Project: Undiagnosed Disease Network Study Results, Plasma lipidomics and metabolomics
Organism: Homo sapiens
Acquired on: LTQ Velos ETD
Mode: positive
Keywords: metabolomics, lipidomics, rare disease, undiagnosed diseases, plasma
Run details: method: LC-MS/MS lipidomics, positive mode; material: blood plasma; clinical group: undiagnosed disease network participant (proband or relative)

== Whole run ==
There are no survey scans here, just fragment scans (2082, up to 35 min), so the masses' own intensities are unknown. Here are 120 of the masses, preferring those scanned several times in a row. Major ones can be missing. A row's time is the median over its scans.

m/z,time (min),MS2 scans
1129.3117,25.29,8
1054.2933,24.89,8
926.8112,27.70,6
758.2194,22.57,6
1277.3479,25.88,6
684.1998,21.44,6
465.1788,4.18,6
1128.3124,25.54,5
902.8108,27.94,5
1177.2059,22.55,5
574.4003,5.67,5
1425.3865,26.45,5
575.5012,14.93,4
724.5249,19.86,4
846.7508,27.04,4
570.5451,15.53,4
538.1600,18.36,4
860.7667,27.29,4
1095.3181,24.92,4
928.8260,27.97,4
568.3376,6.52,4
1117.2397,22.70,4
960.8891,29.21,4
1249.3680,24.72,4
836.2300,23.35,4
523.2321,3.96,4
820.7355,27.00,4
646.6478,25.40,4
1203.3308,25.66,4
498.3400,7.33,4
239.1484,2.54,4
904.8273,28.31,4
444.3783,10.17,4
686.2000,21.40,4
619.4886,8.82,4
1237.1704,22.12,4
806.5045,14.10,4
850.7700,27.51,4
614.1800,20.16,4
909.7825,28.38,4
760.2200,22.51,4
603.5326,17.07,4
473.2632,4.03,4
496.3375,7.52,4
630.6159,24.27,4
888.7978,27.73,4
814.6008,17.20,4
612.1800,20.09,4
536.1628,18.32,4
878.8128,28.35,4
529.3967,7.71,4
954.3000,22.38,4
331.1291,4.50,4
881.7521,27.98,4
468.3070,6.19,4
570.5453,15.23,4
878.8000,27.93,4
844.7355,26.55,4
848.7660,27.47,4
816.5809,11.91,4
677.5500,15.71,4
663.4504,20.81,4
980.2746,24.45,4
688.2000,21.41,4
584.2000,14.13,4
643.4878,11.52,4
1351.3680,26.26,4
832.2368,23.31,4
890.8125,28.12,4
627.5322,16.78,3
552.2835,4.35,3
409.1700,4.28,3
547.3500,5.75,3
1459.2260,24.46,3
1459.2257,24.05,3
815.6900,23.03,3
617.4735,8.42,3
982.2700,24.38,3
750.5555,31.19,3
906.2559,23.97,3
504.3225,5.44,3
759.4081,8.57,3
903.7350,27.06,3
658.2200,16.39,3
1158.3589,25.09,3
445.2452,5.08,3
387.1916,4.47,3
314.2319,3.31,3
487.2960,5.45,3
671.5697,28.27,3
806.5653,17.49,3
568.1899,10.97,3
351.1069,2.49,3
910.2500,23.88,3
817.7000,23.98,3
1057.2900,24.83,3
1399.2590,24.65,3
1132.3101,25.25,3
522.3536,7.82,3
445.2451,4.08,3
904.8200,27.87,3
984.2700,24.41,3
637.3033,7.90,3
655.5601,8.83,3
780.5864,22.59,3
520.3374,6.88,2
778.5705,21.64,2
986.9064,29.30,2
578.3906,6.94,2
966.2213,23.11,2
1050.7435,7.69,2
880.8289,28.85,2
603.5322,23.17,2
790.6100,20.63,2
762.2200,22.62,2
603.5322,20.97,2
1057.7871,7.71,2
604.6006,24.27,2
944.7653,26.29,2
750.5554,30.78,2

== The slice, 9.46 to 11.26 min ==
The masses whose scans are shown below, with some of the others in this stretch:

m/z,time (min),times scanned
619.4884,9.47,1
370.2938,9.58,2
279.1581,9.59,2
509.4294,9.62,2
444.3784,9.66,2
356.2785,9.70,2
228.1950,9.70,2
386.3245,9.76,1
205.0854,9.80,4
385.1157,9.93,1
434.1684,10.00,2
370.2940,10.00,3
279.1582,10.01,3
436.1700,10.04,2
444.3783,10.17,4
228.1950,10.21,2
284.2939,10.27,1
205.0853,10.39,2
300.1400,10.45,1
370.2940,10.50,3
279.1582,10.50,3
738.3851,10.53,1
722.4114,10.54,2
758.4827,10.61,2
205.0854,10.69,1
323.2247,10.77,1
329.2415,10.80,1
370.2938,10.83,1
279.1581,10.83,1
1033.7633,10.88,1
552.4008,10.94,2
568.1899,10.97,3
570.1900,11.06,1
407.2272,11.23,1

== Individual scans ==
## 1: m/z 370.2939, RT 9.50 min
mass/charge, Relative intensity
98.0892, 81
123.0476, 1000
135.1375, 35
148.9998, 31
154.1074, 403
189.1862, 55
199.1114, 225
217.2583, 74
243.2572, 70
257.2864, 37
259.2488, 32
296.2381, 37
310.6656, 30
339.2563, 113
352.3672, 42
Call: Ion formula probably C21H40NO4+. Some main peaks are unassigned, so the spectrum may be mixed.

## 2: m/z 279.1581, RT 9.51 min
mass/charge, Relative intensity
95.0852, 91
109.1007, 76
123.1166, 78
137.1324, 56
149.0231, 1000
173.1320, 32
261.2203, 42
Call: [M+H]+ of C16H22O4; a weak lead is Dibutyl phthalate, CCCCOC(=O)c1ccccc1C(=O)OCCCC or something close to it. Class: Benzene and substituted derivatives.
Peak formulas, by exact mass: 149.0231 = C8H5O3+ loss of C8H18O; 137.1324 = C10H17+ loss of C6H6O4; 123.1166 = C9H15+ loss of C7H8O4; 109.1007 = C8H13+ loss of C8H10O4; 95.0852 = C7H11+ loss of C9H12O4

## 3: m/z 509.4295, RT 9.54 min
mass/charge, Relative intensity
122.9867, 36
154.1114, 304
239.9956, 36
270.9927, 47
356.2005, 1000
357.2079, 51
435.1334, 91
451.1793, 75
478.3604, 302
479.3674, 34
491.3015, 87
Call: Ion formula probably C30H57N2O4+. A better scan would help confirm this.

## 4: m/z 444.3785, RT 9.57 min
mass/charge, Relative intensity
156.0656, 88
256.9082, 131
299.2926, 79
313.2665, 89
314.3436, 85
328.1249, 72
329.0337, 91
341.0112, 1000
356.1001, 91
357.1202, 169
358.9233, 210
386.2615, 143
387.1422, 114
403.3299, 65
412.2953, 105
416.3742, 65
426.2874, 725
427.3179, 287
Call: Ion formula probably C24H50N3O4+. A better scan would help confirm this. Some main peaks are unassigned, so the spectrum may be mixed.

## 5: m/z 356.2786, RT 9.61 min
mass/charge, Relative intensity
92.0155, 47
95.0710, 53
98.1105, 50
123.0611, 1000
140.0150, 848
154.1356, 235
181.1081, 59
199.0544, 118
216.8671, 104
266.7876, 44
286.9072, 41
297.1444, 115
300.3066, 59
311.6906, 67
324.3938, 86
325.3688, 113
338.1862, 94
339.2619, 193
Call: Ion formula probably C20H38NO4+. A better scan would help confirm this. Some main peaks are unassigned, so the spectrum may be mixed.

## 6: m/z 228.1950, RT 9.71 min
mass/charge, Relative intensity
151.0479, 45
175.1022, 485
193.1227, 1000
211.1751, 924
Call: Ion formula probably C13H26NO2+. Some main peaks are unassigned, so the spectrum may be mixed.

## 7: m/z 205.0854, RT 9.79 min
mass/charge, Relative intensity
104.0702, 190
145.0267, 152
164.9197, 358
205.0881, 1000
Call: Ion formula probably C12H13O3+. A better scan would help confirm this.

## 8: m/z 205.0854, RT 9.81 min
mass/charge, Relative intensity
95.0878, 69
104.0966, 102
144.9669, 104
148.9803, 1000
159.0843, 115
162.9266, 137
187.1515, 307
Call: Ion formula probably C12H13O3+. A better scan would help confirm this. Some main peaks are unassigned, so the spectrum may be mixed.

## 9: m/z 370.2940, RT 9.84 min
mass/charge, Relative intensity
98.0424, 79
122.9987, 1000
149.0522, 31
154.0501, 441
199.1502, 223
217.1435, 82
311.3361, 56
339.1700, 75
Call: Ion formula probably C21H40NO4+. A better scan would help confirm this.

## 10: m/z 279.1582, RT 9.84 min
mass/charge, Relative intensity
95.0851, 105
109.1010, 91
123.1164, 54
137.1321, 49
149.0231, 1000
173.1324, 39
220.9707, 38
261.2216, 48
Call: [M+H]+ of C16H22O4; a weak lead is Dibutyl phthalate, CCCCOC(=O)c1ccccc1C(=O)OCCCC or something close to it. Class: Benzene and substituted derivatives.
Peak formulas, by exact mass: 149.0231 = C8H5O3+ loss of C8H18O; 137.1321 = C10H17+ loss of C6H6O4; 123.1164 = C9H15+ loss of C7H8O4; 109.1010 = C8H13+ loss of C8H10O4; 95.0851 = C7H11+ loss of C9H12O4

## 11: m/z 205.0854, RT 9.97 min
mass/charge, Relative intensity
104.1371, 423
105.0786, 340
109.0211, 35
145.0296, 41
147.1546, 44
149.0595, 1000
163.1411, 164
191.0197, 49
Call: Ion formula probably C12H13O3+. A better scan would help confirm this.
Peak formulas, by exact mass: 149.0595 = C9H9O2+ loss of C3H4O
Possible structures for C12H12O3 [M+H]+ (probability): O=CC1=COC=C(CC2=CC=CCC2)O1 0.11; something else 0.89

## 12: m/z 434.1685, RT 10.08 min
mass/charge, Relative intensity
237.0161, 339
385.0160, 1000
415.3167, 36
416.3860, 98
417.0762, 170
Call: Ion formula probably C24H24N3O5+. Some main peaks are unassigned, so the spectrum may be mixed.

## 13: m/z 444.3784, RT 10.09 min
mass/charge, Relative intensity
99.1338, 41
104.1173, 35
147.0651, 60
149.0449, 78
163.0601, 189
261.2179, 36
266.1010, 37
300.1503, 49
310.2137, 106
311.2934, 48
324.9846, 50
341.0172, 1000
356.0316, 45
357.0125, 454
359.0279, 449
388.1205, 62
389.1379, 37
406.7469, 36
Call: Likely siloxane background ion.

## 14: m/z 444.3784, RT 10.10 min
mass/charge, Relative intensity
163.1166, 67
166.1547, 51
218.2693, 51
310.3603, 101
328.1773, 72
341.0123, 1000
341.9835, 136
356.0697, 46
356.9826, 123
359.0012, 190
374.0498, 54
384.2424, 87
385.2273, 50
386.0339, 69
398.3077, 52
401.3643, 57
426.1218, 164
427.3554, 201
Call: Likely siloxane background ion. A better scan would help confirm this.

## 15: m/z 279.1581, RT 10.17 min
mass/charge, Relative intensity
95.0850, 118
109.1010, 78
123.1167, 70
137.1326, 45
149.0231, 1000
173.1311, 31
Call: Ion C16H23O4+, likely [M+H]+ of C16H22O4; structure open. Class: Benzene and substituted derivatives.
Peak formulas, by exact mass: 149.0231 = C8H5O3+ loss of C8H18O; 137.1326 = C10H17+ loss of C6H6O4; 123.1167 = C9H15+ loss of C7H8O4; 109.1010 = C8H13+ loss of C8H10O4; 95.0850 = C7H11+ loss of C9H12O4

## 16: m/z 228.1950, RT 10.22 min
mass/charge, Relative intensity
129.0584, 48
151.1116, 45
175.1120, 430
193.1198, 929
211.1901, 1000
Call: Ion formula probably C13H26NO2+. A better scan would help confirm this. Some main peaks are unassigned, so the spectrum may be mixed.

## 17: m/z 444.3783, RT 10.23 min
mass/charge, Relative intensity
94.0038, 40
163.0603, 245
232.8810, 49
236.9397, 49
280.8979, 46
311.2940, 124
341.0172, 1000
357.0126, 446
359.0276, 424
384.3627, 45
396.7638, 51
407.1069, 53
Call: Likely siloxane background ion.

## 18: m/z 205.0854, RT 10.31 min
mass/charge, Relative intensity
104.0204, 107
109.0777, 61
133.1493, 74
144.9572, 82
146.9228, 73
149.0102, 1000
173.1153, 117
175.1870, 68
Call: Ion formula probably C12H13O3+. A better scan would help confirm this. Some main peaks are unassigned, so the spectrum may be mixed.

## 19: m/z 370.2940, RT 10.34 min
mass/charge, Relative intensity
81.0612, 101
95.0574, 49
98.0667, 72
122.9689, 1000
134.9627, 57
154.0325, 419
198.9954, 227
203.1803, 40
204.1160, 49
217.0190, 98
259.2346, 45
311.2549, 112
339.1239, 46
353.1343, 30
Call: Ion formula probably C21H40NO4+. A better scan would help confirm this. Some main peaks are unassigned, so the spectrum may be mixed.

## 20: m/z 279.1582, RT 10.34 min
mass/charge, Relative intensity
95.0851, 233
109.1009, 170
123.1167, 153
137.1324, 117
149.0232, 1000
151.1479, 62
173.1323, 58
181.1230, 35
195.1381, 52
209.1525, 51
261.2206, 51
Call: Ion C16H23O4+, likely [M+H]+ of C16H22O4; structure open. Class: Benzene and substituted derivatives.
Peak formulas, by exact mass: 209.1525 = C13H21O2+ loss of C3H2O2; 195.1381 = C12H19O2+ loss of C4H4O2; 173.1323 = C13H17+ loss of C3H6O4; 151.1479 = C11H19+ loss of C5H4O4; 149.0232 = C8H5O3+ loss of C8H18O; 137.1324 = C10H17+ loss of C6H6O4; 123.1167 = C9H15+ loss of C7H8O4; 109.1009 = C8H13+ loss of C8H10O4; 95.0851 = C7H11+ loss of C9H12O4

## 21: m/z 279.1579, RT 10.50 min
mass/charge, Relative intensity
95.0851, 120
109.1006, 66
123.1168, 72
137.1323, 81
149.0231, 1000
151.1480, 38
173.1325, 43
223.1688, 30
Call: Ion C16H23O4+, likely [M+H]+ of C16H22O4; structure open. Class: Benzene and substituted derivatives.
Peak formulas, by exact mass: 173.1325 = C13H17+ loss of C3H6O4; 149.0231 = C8H5O3+ loss of C8H18O; 137.1323 = C10H17+ loss of C6H6O4; 123.1168 = C9H15+ loss of C7H8O4; 109.1006 = C8H13+ loss of C8H10O4; 95.0851 = C7H11+ loss of C9H12O4

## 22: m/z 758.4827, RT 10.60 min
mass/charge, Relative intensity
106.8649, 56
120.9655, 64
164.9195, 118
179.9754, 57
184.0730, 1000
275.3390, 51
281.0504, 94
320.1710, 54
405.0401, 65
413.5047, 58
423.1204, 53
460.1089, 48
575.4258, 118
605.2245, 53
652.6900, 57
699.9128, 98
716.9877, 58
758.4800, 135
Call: Tentative formulas, best first: C40H72NO10S+, score 0.24.

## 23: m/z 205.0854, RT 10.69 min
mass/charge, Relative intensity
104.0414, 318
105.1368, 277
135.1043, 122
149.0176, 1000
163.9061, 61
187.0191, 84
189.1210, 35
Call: Ion formula probably C12H13O3+. A better scan would help confirm this. Some main peaks are unassigned, so the spectrum may be mixed.

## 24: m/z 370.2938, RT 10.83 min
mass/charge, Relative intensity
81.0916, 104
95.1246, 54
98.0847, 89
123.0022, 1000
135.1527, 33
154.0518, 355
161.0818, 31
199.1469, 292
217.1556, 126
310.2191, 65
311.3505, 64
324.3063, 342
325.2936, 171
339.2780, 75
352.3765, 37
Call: Ion formula probably C21H40NO4+. A better scan would help confirm this. Some main peaks are unassigned, so the spectrum may be mixed.

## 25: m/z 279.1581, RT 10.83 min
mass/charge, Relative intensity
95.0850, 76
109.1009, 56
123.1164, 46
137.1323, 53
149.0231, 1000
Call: [M+H]+ of C16H22O4; a weak lead is Dibutyl phthalate, CCCCOC(=O)c1ccccc1C(=O)OCCCC or something close to it. Class: Benzene and substituted derivatives.
Peak formulas, by exact mass: 149.0231 = C8H5O3+ loss of C8H18O; 137.1323 = C10H17+ loss of C6H6O4; 123.1164 = C9H15+ loss of C7H8O4; 109.1009 = C8H13+ loss of C8H10O4; 95.0850 = C7H11+ loss of C9H12O4

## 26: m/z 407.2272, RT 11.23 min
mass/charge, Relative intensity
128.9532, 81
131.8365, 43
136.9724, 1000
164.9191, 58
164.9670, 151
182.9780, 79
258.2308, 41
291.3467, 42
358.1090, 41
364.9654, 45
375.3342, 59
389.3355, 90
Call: Ion C20H39O4S2+, likely [M+H]+ of C20H38O4S2; structure open. A better scan would help confirm this.
Peak formulas, by exact mass: 182.9780 = C4H7O4S2+; 164.9670 = C4H5O3S2+; 136.9724 = C3H5O2S2+
Possible structures for C20H38O4S2 [M+H]+ (probability): CCCCC(CC)COC(=O)CSSCC(=O)OCC(CC)CCCC 0.14; CCCCCCCCCCCCCCCCOC(=O)CSSCC(=O)O (in silico) 0.04; CC(C)CCCCCOC(=O)CSSCC(=O)OCCCCCC(C)C 0.03; octyl 2-[(2-octoxy-2-oxoethyl)disulfanyl]acetate, CCCCCCCCOC(=O)CSSCC(=O)OCCCCCCCC 0.03; something else 0.76

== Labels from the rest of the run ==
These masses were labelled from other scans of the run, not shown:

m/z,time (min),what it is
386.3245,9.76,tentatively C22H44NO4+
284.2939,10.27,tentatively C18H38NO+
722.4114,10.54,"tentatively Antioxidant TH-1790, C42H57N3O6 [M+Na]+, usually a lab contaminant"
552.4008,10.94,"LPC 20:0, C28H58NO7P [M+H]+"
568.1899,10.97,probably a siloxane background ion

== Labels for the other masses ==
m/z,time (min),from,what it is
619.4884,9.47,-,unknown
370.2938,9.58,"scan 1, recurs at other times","tentatively C21H40NO4+ (the spectrum may be mixed) (perhaps background, or a peak's tail)"
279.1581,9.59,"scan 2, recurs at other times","tentatively Dibutyl phthalate or an isomer, C16H22O4 [M+H]+, usually a lab contaminant (perhaps background, or a peak's tail)"
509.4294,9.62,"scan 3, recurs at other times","tentatively C30H57N2O4+ (perhaps background, or a peak's tail)"
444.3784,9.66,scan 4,tentatively C24H50N3O4+ (the spectrum may be mixed)
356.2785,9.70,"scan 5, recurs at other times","tentatively C20H38NO4+ (the spectrum may be mixed) (perhaps background, or a peak's tail)"
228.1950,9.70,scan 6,tentatively C13H26NO2+ (the spectrum may be mixed)
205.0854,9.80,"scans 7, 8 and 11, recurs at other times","tentatively C12H13O3+ (perhaps background, or a peak's tail)"
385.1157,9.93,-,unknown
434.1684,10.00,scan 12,tentatively C24H24N3O5+ (the spectrum may be mixed)
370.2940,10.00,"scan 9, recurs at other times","tentatively C21H40NO4+ (perhaps background, or a peak's tail)"
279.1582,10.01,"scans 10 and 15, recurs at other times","tentatively Dibutyl phthalate or an isomer, C16H22O4 [M+H]+, usually a lab contaminant (perhaps background, or a peak's tail)"
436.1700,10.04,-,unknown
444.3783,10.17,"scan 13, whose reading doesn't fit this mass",unknown
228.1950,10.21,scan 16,tentatively C13H26NO2+ (the spectrum may be mixed)
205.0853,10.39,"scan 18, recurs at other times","tentatively C12H13O3+ (the spectrum may be mixed) (perhaps background, or a peak's tail)"
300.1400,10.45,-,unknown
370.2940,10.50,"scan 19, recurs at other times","tentatively C21H40NO4+ (the spectrum may be mixed) (perhaps background, or a peak's tail)"
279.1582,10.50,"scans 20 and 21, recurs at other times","probably C16H22O4 [M+H]+ (perhaps background, or a peak's tail)"
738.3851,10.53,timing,"probably [M+K]+ of the molecule that gives 722.4114 (tentatively Antioxidant TH-1790), usually a lab contaminant"
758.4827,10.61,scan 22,unknown
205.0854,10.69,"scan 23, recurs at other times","tentatively C12H13O3+ (the spectrum may be mixed) (perhaps background, or a peak's tail)"
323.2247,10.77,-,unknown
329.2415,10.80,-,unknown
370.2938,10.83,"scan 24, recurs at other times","tentatively C21H40NO4+ (the spectrum may be mixed) (perhaps background, or a peak's tail)"
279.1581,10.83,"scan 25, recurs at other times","tentatively Dibutyl phthalate or an isomer, C16H22O4 [M+H]+, usually a lab contaminant (perhaps background, or a peak's tail)"
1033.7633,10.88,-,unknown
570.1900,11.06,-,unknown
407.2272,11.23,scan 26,probably C20H38O4S2 [M+H]+

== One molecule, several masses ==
- At 10.54 min, 2 masses probably come from one molecule, tentatively Antioxidant TH-1790 (C42H57N3O6), usually a lab contaminant: 722.4114 [M+Na]+ and 738.3851 [M+K]+.